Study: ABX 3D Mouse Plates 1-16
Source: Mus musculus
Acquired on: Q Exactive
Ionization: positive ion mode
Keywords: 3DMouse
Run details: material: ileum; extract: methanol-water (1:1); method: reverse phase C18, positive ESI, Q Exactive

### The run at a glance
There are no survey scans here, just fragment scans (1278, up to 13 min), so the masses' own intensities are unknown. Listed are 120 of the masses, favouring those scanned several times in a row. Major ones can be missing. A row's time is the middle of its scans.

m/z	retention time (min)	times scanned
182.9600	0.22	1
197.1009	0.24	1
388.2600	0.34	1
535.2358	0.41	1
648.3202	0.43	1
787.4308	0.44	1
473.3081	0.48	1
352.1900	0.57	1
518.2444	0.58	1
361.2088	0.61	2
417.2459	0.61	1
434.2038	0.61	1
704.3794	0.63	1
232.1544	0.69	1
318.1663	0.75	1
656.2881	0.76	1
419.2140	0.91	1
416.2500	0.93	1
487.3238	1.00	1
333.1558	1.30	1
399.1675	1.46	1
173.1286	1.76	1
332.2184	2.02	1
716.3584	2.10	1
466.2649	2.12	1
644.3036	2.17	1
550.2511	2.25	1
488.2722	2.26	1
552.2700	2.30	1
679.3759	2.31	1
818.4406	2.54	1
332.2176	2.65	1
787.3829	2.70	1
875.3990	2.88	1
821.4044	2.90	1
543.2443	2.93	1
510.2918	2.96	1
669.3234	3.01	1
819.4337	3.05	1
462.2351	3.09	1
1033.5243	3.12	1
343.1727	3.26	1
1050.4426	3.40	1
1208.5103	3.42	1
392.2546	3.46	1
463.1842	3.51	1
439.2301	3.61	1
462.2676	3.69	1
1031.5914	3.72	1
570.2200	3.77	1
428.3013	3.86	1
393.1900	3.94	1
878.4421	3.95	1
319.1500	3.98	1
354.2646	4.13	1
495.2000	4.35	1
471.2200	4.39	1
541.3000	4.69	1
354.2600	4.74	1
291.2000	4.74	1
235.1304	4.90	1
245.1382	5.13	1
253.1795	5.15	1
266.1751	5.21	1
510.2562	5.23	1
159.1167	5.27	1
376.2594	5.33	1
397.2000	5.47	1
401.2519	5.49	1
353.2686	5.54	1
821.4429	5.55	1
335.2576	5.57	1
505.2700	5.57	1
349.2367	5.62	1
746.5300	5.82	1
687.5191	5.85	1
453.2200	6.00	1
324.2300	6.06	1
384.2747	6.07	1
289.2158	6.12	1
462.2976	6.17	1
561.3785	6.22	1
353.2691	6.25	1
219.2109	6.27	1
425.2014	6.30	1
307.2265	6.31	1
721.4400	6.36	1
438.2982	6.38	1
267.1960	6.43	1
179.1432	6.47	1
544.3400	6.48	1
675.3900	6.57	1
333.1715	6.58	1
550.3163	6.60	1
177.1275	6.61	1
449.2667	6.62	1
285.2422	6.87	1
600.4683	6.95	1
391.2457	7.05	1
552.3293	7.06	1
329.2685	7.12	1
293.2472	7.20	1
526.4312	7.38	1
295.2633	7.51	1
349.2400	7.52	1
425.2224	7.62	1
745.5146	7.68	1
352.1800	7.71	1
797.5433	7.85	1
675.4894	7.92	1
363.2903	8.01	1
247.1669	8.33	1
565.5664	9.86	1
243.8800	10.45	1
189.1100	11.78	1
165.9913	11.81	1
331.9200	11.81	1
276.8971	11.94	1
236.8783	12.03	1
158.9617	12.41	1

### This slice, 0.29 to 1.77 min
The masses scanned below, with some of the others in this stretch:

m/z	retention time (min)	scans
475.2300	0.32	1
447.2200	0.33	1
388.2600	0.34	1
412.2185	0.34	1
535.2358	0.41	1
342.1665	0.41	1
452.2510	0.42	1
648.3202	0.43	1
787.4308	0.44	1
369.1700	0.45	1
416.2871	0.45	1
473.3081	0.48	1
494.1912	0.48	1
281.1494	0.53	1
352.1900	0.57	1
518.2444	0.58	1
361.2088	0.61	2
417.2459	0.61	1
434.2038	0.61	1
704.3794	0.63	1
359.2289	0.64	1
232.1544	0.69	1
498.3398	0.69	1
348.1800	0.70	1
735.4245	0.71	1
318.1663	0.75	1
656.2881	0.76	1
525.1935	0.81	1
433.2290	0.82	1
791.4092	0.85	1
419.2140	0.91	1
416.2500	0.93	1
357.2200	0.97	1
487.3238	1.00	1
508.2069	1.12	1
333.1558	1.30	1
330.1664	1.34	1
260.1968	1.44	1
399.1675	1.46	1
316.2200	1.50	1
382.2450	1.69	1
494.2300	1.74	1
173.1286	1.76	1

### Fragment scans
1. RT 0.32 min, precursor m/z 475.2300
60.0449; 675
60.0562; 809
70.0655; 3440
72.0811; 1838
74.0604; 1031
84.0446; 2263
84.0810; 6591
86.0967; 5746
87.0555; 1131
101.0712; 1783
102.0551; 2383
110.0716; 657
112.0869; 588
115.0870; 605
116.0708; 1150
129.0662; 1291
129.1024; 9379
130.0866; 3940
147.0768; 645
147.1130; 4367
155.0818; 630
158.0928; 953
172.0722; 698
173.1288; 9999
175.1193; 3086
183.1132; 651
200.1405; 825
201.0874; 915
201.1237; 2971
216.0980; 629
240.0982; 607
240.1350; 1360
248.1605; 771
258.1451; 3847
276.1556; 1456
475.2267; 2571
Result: By mass alone: 173.1288 C8H17N2O2+, 172.0722 C6H10N3O3+, 158.0928 C6H12N3O2+, 155.0818 C7H11N2O2+, 147.1130 C6H15N2O2+, 147.0768 C5H11N2O3+, 130.0866 C6H12NO2+, 129.1024 C6H13N2O+, 129.0662 C5H9N2O2+, 116.0708 C5H10NO2+, 115.0870 C5H11N2O+, 112.0869 C5H10N3+, 110.0716 C5H8N3+, 102.0551 C4H8NO2+, 101.0712 C4H9N2O+, 87.0555 C3H7N2O+, 86.0967 C5H12N+, 84.0810 C5H10N+, 84.0446 C4H6NO+, 74.0604 C3H8NO+, 72.0811 C4H10N+, 70.0655 C4H8N+, 60.0449 C2H6NO+. Tentative formulas, best first: C22H31N6O6+, score 0.26.

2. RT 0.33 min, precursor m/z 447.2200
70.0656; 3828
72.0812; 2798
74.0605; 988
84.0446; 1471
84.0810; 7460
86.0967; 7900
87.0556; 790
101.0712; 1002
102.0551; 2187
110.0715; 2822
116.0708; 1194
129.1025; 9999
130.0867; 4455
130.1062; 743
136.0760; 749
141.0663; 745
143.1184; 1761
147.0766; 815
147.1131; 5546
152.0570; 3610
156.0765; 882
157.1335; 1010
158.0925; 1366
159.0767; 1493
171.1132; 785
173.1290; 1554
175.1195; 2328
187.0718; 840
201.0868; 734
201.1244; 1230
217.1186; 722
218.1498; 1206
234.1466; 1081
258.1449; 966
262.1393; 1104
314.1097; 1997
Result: By mass alone: 173.1290 C8H17N2O2+, 171.1132 C8H15N2O2+, 159.0767 C6H11N2O3+, 158.0925 C6H12N3O2+, 157.1335 C8H17N2O+, 156.0765 C6H10N3O2+, 147.1131 C6H15N2O2+, 147.0766 C5H11N2O3+, 143.1184 C7H15N2O+, 141.0663 C6H9N2O2+, 136.0760 C8H10NO+, 130.0867 C6H12NO2+, 129.1025 C6H13N2O+, 116.0708 C5H10NO2+, 110.0715 C5H8N3+, 102.0551 C4H8NO2+, 101.0712 C4H9N2O+, 87.0556 C3H7N2O+, 86.0967 C5H12N+, 84.0810 C5H10N+, 84.0446 C4H6NO+, 74.0605 C3H8NO+, 72.0812 C4H10N+, 70.0656 C4H8N+. Tentative formulas, best first: C17H31N6O8+, score 0.35.

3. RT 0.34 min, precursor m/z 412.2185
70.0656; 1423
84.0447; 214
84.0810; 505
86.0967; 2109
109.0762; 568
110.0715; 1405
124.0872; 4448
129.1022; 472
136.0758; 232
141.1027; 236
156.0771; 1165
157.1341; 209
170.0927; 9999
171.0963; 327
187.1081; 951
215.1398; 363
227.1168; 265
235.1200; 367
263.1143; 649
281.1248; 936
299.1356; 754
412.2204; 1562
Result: Likely formula C18H29N5O6 ([M+H]+, ion C18H30N5O6+). (p = 0.98). Likely class: Polypeptides.
Chance of each structure for C18H29N5O6 [M+H]+: CCC(C)C(N)C(=O)NC(CCC(=O)O)C(=O)NC(Cc1cn(C)cn1)C(=O)O (in silico) (0.08); CC(C)CC(N)C(=O)NC(CCC(=O)O)C(=O)NC(Cc1cn(C)cn1)C(=O)O (in silico) (0.06); something else (0.86)
Peaks: 70.0656 C4H8N+; 84.0810 C5H10N+; 86.0967 C5H12N+; 109.0762 C6H9N2+; 110.0715 C5H8N3+; 124.0872 C6H10N3+; 129.1022 C6H13N2O+; 156.0771 C6H10N3O2+; 170.0927 C7H12N3O2+; 187.1081 C8H15N2O3+; 263.1143 C12H15N4O3+; 281.1248 C12H17N4O4+; 299.1356 C12H19N4O5+; 412.2204 C18H30N5O6+ precursor

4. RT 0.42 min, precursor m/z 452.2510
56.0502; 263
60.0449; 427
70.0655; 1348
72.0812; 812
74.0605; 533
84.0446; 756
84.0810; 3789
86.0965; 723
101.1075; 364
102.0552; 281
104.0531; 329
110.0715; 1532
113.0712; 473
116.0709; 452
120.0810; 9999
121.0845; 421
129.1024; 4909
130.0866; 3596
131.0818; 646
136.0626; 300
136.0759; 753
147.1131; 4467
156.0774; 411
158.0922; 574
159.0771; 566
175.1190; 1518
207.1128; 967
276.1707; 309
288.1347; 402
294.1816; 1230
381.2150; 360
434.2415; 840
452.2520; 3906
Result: Likely formula C21H33N5O6 ([M+H]+, ion C21H34N5O6+). (p = 0.93).
Chance of each structure for C21H33N5O6 [M+H]+: CC(N)C(=O)NC(CO)C(=O)NC(Cc1ccccc1)C(=O)NC(CCCCN)C(=O)O (in silico) (0.15); CC(NC(=O)C(N)CO)C(=O)NC(Cc1ccccc1)C(=O)NC(CCCCN)C(=O)O (in silico) (0.03); something else (0.82)
Peaks: 60.0449 C2H6NO+; 70.0655 C4H8N+; 72.0812 C4H10N+; 74.0605 C3H8NO+; 84.0446 C4H6NO+; 84.0810 C5H10N+; 86.0965 C5H12N+; 110.0715 C5H8N3+; 113.0712 C5H9N2O+; 116.0709 C5H10NO2+; 120.0810 C8H10N+; 129.1024 C6H13N2O+; 130.0866 C6H12NO2+; 131.0818 C5H11N2O2+; 136.0759 C8H10NO+; 147.1131 C6H15N2O2+; 156.0774 C6H10N3O2+; 158.0922 C6H12N3O2+; 159.0771 C6H11N2O3+; 175.1190 C6H15N4O2+; 207.1128 C11H15N2O2+; 288.1347 C15H18N3O3+; 294.1816 C15H24N3O3+; 434.2415 C21H32N5O5+; 452.2520 C21H34N5O6+ precursor

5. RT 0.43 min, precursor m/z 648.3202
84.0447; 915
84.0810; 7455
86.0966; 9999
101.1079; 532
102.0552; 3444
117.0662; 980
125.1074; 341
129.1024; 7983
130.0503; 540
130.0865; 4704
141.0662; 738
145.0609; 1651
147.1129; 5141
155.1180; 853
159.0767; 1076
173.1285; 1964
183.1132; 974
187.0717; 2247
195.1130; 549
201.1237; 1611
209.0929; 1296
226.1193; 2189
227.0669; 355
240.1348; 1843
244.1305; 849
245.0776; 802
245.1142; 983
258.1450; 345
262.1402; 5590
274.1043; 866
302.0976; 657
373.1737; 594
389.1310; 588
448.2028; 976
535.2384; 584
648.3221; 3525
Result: Likely formula C26H45N7O12 ([M+H]+, ion C26H46N7O12+). (p = 0.99).
Peaks: 84.0447 C4H6NO+; 84.0810 C5H10N+; 86.0966 C5H12N+; 101.1079 C5H13N2+; 102.0552 C4H8NO2+; 117.0662 C4H9N2O2+; 129.1024 C6H13N2O+; 130.0503 C5H8NO3+; 130.0865 C6H12NO2+; 141.0662 C6H9N2O2+; 145.0609 C5H9N2O3+; 147.1129 C6H15N2O2+; 155.1180 C8H15N2O+; 159.0767 C6H11N2O3+; 173.1285 C8H17N2O2+; 183.1132 C9H15N2O2+; 187.0717 C7H11N2O4+; 195.1130 C10H15N2O2+; 201.1237 C9H17N2O3+; 209.0929 C10H13N2O3+; 226.1193 C10H16N3O3+; 240.1348 C11H18N3O3+; 244.1305 C11H14N7+; 262.1402 C10H20N3O5+; 389.1310 C14H21N4O9+; 448.2028 C17H30N5O9+; 648.3221 C26H46N7O12+ precursor

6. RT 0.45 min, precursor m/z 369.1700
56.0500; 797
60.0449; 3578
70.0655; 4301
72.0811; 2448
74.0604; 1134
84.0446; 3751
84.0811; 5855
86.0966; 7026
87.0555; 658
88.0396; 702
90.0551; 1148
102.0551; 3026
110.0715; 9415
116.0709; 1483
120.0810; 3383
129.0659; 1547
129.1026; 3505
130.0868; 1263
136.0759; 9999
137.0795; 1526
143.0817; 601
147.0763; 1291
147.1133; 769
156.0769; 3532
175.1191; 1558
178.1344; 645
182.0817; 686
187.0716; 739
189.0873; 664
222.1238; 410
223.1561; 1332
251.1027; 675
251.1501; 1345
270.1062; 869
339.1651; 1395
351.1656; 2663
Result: By mass alone: 156.0769 C6H10N3O2+, 147.1133 C6H15N2O2+, 147.0763 C5H11N2O3+, 143.0817 C6H11N2O2+, 136.0759 C8H10NO+, 130.0868 C6H12NO2+, 129.1026 C6H13N2O+, 129.0659 C5H9N2O2+, 120.0810 C8H10N+, 116.0709 C5H10NO2+, 110.0715 C5H8N3+, 102.0551 C4H8NO2+, 90.0551 C3H8NO2+, 88.0396 C3H6NO2+, 87.0555 C3H7N2O+, 86.0966 C5H12N+, 84.0811 C5H10N+, 84.0446 C4H6NO+, 74.0604 C3H8NO+, 72.0811 C4H10N+, 70.0655 C4H8N+, 60.0449 C2H6NO+, 56.0500 C3H6N+. Tentative formulas, best first: C15H25N6O3S+, score 0.09.

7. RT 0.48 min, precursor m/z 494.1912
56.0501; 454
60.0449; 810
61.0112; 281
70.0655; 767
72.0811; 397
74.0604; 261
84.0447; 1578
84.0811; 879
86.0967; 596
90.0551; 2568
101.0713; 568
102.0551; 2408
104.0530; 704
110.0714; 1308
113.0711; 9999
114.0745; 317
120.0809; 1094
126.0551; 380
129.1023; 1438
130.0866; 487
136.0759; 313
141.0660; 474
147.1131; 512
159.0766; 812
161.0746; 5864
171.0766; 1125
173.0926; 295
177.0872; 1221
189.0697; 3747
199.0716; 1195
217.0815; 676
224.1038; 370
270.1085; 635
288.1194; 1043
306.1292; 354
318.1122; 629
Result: Likely formula C18H31N5O9S ([M+H]+, ion C18H32N5O9S+). (p = 0.98).
Chance of each structure for C18H31N5O9S [M+H]+: CSCCC(NC(=O)CN)C(=O)NC(CCC(=O)O)C(=O)NC(CO)C(=O)NC(C)C(=O)O (in silico) (0.17); something else (0.83)
Peaks: 56.0501 C3H6N+; 60.0449 C2H6NO+; 70.0655 C4H8N+; 84.0447 C4H6NO+; 84.0811 C5H10N+; 86.0967 C5H12N+; 90.0551 C3H8NO2+; 101.0713 C4H9N2O+; 102.0551 C4H8NO2+; 104.0530 C4H10NS+; 110.0714 C5H8N3+; 113.0711 C5H9N2O+; 120.0809 C8H10N+; 129.1023 C6H13N2O+; 130.0866 C6H12NO2+; 141.0660 C6H9N2O2+; 147.1131 C6H15N2O2+; 159.0766 C6H11N2O3+; 161.0746 C6H13N2OS+; 171.0766 C7H11N2O3+; 177.0872 C6H13N2O4+; 199.0716 C8H11N2O4+; 217.0815 C8H13N2O5+; 270.1085 C11H16N3O5+; 288.1194 C11H18N3O6+; 318.1122 C12H20N3O5S+

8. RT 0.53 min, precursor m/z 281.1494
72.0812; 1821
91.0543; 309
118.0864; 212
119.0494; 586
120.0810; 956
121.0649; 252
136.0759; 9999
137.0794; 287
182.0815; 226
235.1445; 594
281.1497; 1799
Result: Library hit: Tyrosyl-Valine; C14H20N2O4; [M+H]+; CC(C)C(NC(=O)C(N)Cc1ccc(O)cc1)C(=O)O.
Peaks: 72.0812 C4H10N+ valine immonium; 91.0543 C7H7+ benzyl/tropylium; 118.0864 C5H12NO2+ (*NC(C(=O)O)C(C)C); 119.0494 C8H7O+; 121.0649 C8H9O+; 136.0759 C8H10NO+ tyrosine immonium; 182.0815 C9H12NO3+; 235.1445 C13H19N2O2+; 281.1497 C14H21N2O4+ precursor

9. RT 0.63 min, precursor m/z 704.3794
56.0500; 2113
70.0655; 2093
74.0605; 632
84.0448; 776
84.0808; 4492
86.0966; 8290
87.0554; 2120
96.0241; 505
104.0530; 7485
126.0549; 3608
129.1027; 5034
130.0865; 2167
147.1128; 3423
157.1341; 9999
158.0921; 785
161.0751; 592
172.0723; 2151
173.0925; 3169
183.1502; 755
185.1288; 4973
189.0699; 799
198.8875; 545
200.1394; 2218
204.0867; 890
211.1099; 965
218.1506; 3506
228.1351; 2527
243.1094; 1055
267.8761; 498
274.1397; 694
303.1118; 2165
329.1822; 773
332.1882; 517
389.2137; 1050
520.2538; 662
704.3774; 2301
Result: By mass alone: 173.0925 C7H13N2O3+, 158.0921 C6H12N3O2+, 157.1341 C8H17N2O+, 147.1128 C6H15N2O2+, 130.0865 C6H12NO2+, 129.1027 C6H13N2O+, 126.0549 C6H8NO2+, 87.0554 C3H7N2O+, 86.0966 C5H12N+, 84.0808 C5H10N+, 84.0448 C4H6NO+, 74.0605 C3H8NO+, 70.0655 C4H8N+, 56.0500 C3H6N+.

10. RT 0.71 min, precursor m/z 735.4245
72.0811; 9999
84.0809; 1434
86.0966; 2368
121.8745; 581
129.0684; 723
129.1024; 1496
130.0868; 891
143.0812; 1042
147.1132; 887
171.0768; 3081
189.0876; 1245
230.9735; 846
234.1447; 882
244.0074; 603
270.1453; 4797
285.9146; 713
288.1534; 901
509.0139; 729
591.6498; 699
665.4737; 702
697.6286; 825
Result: Likely formula C31H58N8O12 ([M+H]+, ion C31H59N8O12+). (p = 0.75).
Chance of each structure for C31H58N8O12 [M+H]+: CC(C)CC(NC(=O)C(NC(=O)C(NC(=O)C(N)CO)C(C)O)C(C)C)C(=O)NC(C(=O)NC(CO)C(=O)NC(CCCCN)C(=O)O)C(C)O (in silico) (0.11); something else (0.89)
Peaks: 72.0811 C4H10N+; 84.0809 C5H10N+; 86.0966 C5H12N+; 129.1024 C6H13N2O+; 130.0868 C6H12NO2+; 143.0812 C6H11N2O2+; 147.1132 C6H15N2O2+; 171.0768 C7H11N2O3+; 189.0876 C7H13N2O4+; 230.9735 C2H3N2O11+; 234.1447 C9H20N3O4+; 270.1453 C12H20N3O4+

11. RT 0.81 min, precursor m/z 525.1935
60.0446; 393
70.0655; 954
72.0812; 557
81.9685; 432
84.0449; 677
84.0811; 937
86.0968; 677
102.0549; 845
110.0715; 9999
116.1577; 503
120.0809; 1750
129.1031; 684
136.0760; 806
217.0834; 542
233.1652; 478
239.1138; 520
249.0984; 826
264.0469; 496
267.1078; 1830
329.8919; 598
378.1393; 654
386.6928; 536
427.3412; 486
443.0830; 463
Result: By mass alone: 136.0760 C8H10NO+, 120.0809 C8H10N+, 110.0715 C5H8N3+, 102.0549 C4H8NO2+, 86.0968 C5H12N+, 84.0811 C5H10N+, 84.0449 C4H6NO+, 72.0812 C4H10N+, 70.0655 C4H8N+.

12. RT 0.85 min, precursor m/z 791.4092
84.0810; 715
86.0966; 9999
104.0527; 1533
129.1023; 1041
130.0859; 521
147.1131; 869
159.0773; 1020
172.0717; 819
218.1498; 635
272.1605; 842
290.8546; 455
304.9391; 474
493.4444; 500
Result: By mass alone: 172.0717 C6H10N3O3+, 147.1131 C6H15N2O2+, 129.1023 C6H13N2O+, 86.0966 C5H12N+, 84.0810 C5H10N+.

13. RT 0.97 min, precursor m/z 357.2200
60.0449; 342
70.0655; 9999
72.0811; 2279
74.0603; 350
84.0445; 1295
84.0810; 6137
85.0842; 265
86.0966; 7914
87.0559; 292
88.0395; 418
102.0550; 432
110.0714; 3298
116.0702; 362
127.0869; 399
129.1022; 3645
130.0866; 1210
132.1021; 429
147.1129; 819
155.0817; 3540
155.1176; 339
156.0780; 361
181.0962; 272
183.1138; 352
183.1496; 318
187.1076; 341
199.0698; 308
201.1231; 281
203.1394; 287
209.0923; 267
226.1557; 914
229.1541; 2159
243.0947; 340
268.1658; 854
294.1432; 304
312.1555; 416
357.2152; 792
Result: By mass alone: 155.0817 C7H11N2O2+, 147.1129 C6H15N2O2+, 130.0866 C6H12NO2+, 129.1022 C6H13N2O+, 110.0714 C5H8N3+, 86.0966 C5H12N+, 84.0810 C5H10N+, 84.0445 C4H6NO+, 72.0811 C4H10N+, 70.0655 C4H8N+.

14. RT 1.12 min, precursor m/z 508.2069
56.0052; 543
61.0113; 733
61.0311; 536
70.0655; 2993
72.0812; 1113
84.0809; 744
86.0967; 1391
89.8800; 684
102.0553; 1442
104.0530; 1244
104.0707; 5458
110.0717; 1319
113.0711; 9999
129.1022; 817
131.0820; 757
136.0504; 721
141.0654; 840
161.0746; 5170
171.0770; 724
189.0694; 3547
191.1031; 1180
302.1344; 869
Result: By mass alone: 171.0770 C7H11N2O3+, 131.0820 C5H11N2O2+, 129.1022 C6H13N2O+, 113.0711 C5H9N2O+, 110.0717 C5H8N3+, 104.0707 C4H10NO2+, 102.0553 C4H8NO2+, 86.0967 C5H12N+, 84.0809 C5H10N+, 72.0812 C4H10N+, 70.0655 C4H8N+.

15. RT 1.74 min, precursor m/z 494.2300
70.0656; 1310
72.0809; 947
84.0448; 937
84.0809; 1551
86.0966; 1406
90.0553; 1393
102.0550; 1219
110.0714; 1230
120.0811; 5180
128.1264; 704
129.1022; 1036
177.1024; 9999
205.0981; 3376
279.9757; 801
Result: By mass alone: 129.1022 C6H13N2O+, 120.0811 C8H10N+, 110.0714 C5H8N3+, 102.0550 C4H8NO2+, 90.0553 C3H8NO2+, 86.0966 C5H12N+, 84.0809 C5H10N+, 84.0448 C4H6NO+, 72.0809 C4H10N+, 70.0656 C4H8N+.

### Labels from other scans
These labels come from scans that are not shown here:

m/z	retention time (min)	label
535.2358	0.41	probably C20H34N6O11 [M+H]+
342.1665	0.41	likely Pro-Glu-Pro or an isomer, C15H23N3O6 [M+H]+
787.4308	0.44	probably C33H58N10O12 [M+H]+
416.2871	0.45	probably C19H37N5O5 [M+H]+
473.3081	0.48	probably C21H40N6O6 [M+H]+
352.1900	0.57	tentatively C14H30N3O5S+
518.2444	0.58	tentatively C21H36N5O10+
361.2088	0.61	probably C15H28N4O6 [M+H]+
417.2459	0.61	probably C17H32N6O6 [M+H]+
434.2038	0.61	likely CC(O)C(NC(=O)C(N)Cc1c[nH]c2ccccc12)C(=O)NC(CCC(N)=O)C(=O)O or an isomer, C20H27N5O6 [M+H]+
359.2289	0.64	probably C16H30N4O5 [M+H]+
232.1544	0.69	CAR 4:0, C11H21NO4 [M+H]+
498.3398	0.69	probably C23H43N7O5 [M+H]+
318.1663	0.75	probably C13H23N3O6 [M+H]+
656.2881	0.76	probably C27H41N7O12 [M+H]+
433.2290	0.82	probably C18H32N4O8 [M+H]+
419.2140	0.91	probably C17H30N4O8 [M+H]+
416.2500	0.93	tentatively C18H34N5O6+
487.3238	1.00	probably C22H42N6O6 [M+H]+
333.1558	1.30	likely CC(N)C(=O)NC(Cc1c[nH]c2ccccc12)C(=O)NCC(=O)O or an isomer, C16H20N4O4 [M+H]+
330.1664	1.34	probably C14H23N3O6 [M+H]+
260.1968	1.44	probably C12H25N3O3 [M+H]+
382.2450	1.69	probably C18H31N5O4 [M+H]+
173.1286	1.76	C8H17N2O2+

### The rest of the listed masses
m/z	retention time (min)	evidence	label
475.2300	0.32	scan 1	unlabelled
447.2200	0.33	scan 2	unlabelled
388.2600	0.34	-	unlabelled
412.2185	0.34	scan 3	probably C18H29N5O6 [M+H]+
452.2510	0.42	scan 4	probably C21H33N5O6 [M+H]+
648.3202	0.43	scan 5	probably C26H45N7O12 [M+H]+
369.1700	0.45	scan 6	unlabelled
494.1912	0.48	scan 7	probably C18H31N5O9S [M+H]+
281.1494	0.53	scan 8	putatively Tyrosyl-Valine, C14H20N2O4 [M+H]+
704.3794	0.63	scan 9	unlabelled
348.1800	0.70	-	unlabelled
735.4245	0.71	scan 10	probably C31H58N8O12 [M+H]+
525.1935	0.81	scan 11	unlabelled
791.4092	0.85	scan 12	unlabelled
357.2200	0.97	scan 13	unlabelled
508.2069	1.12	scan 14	unlabelled
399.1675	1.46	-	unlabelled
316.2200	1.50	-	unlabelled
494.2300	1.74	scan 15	unlabelled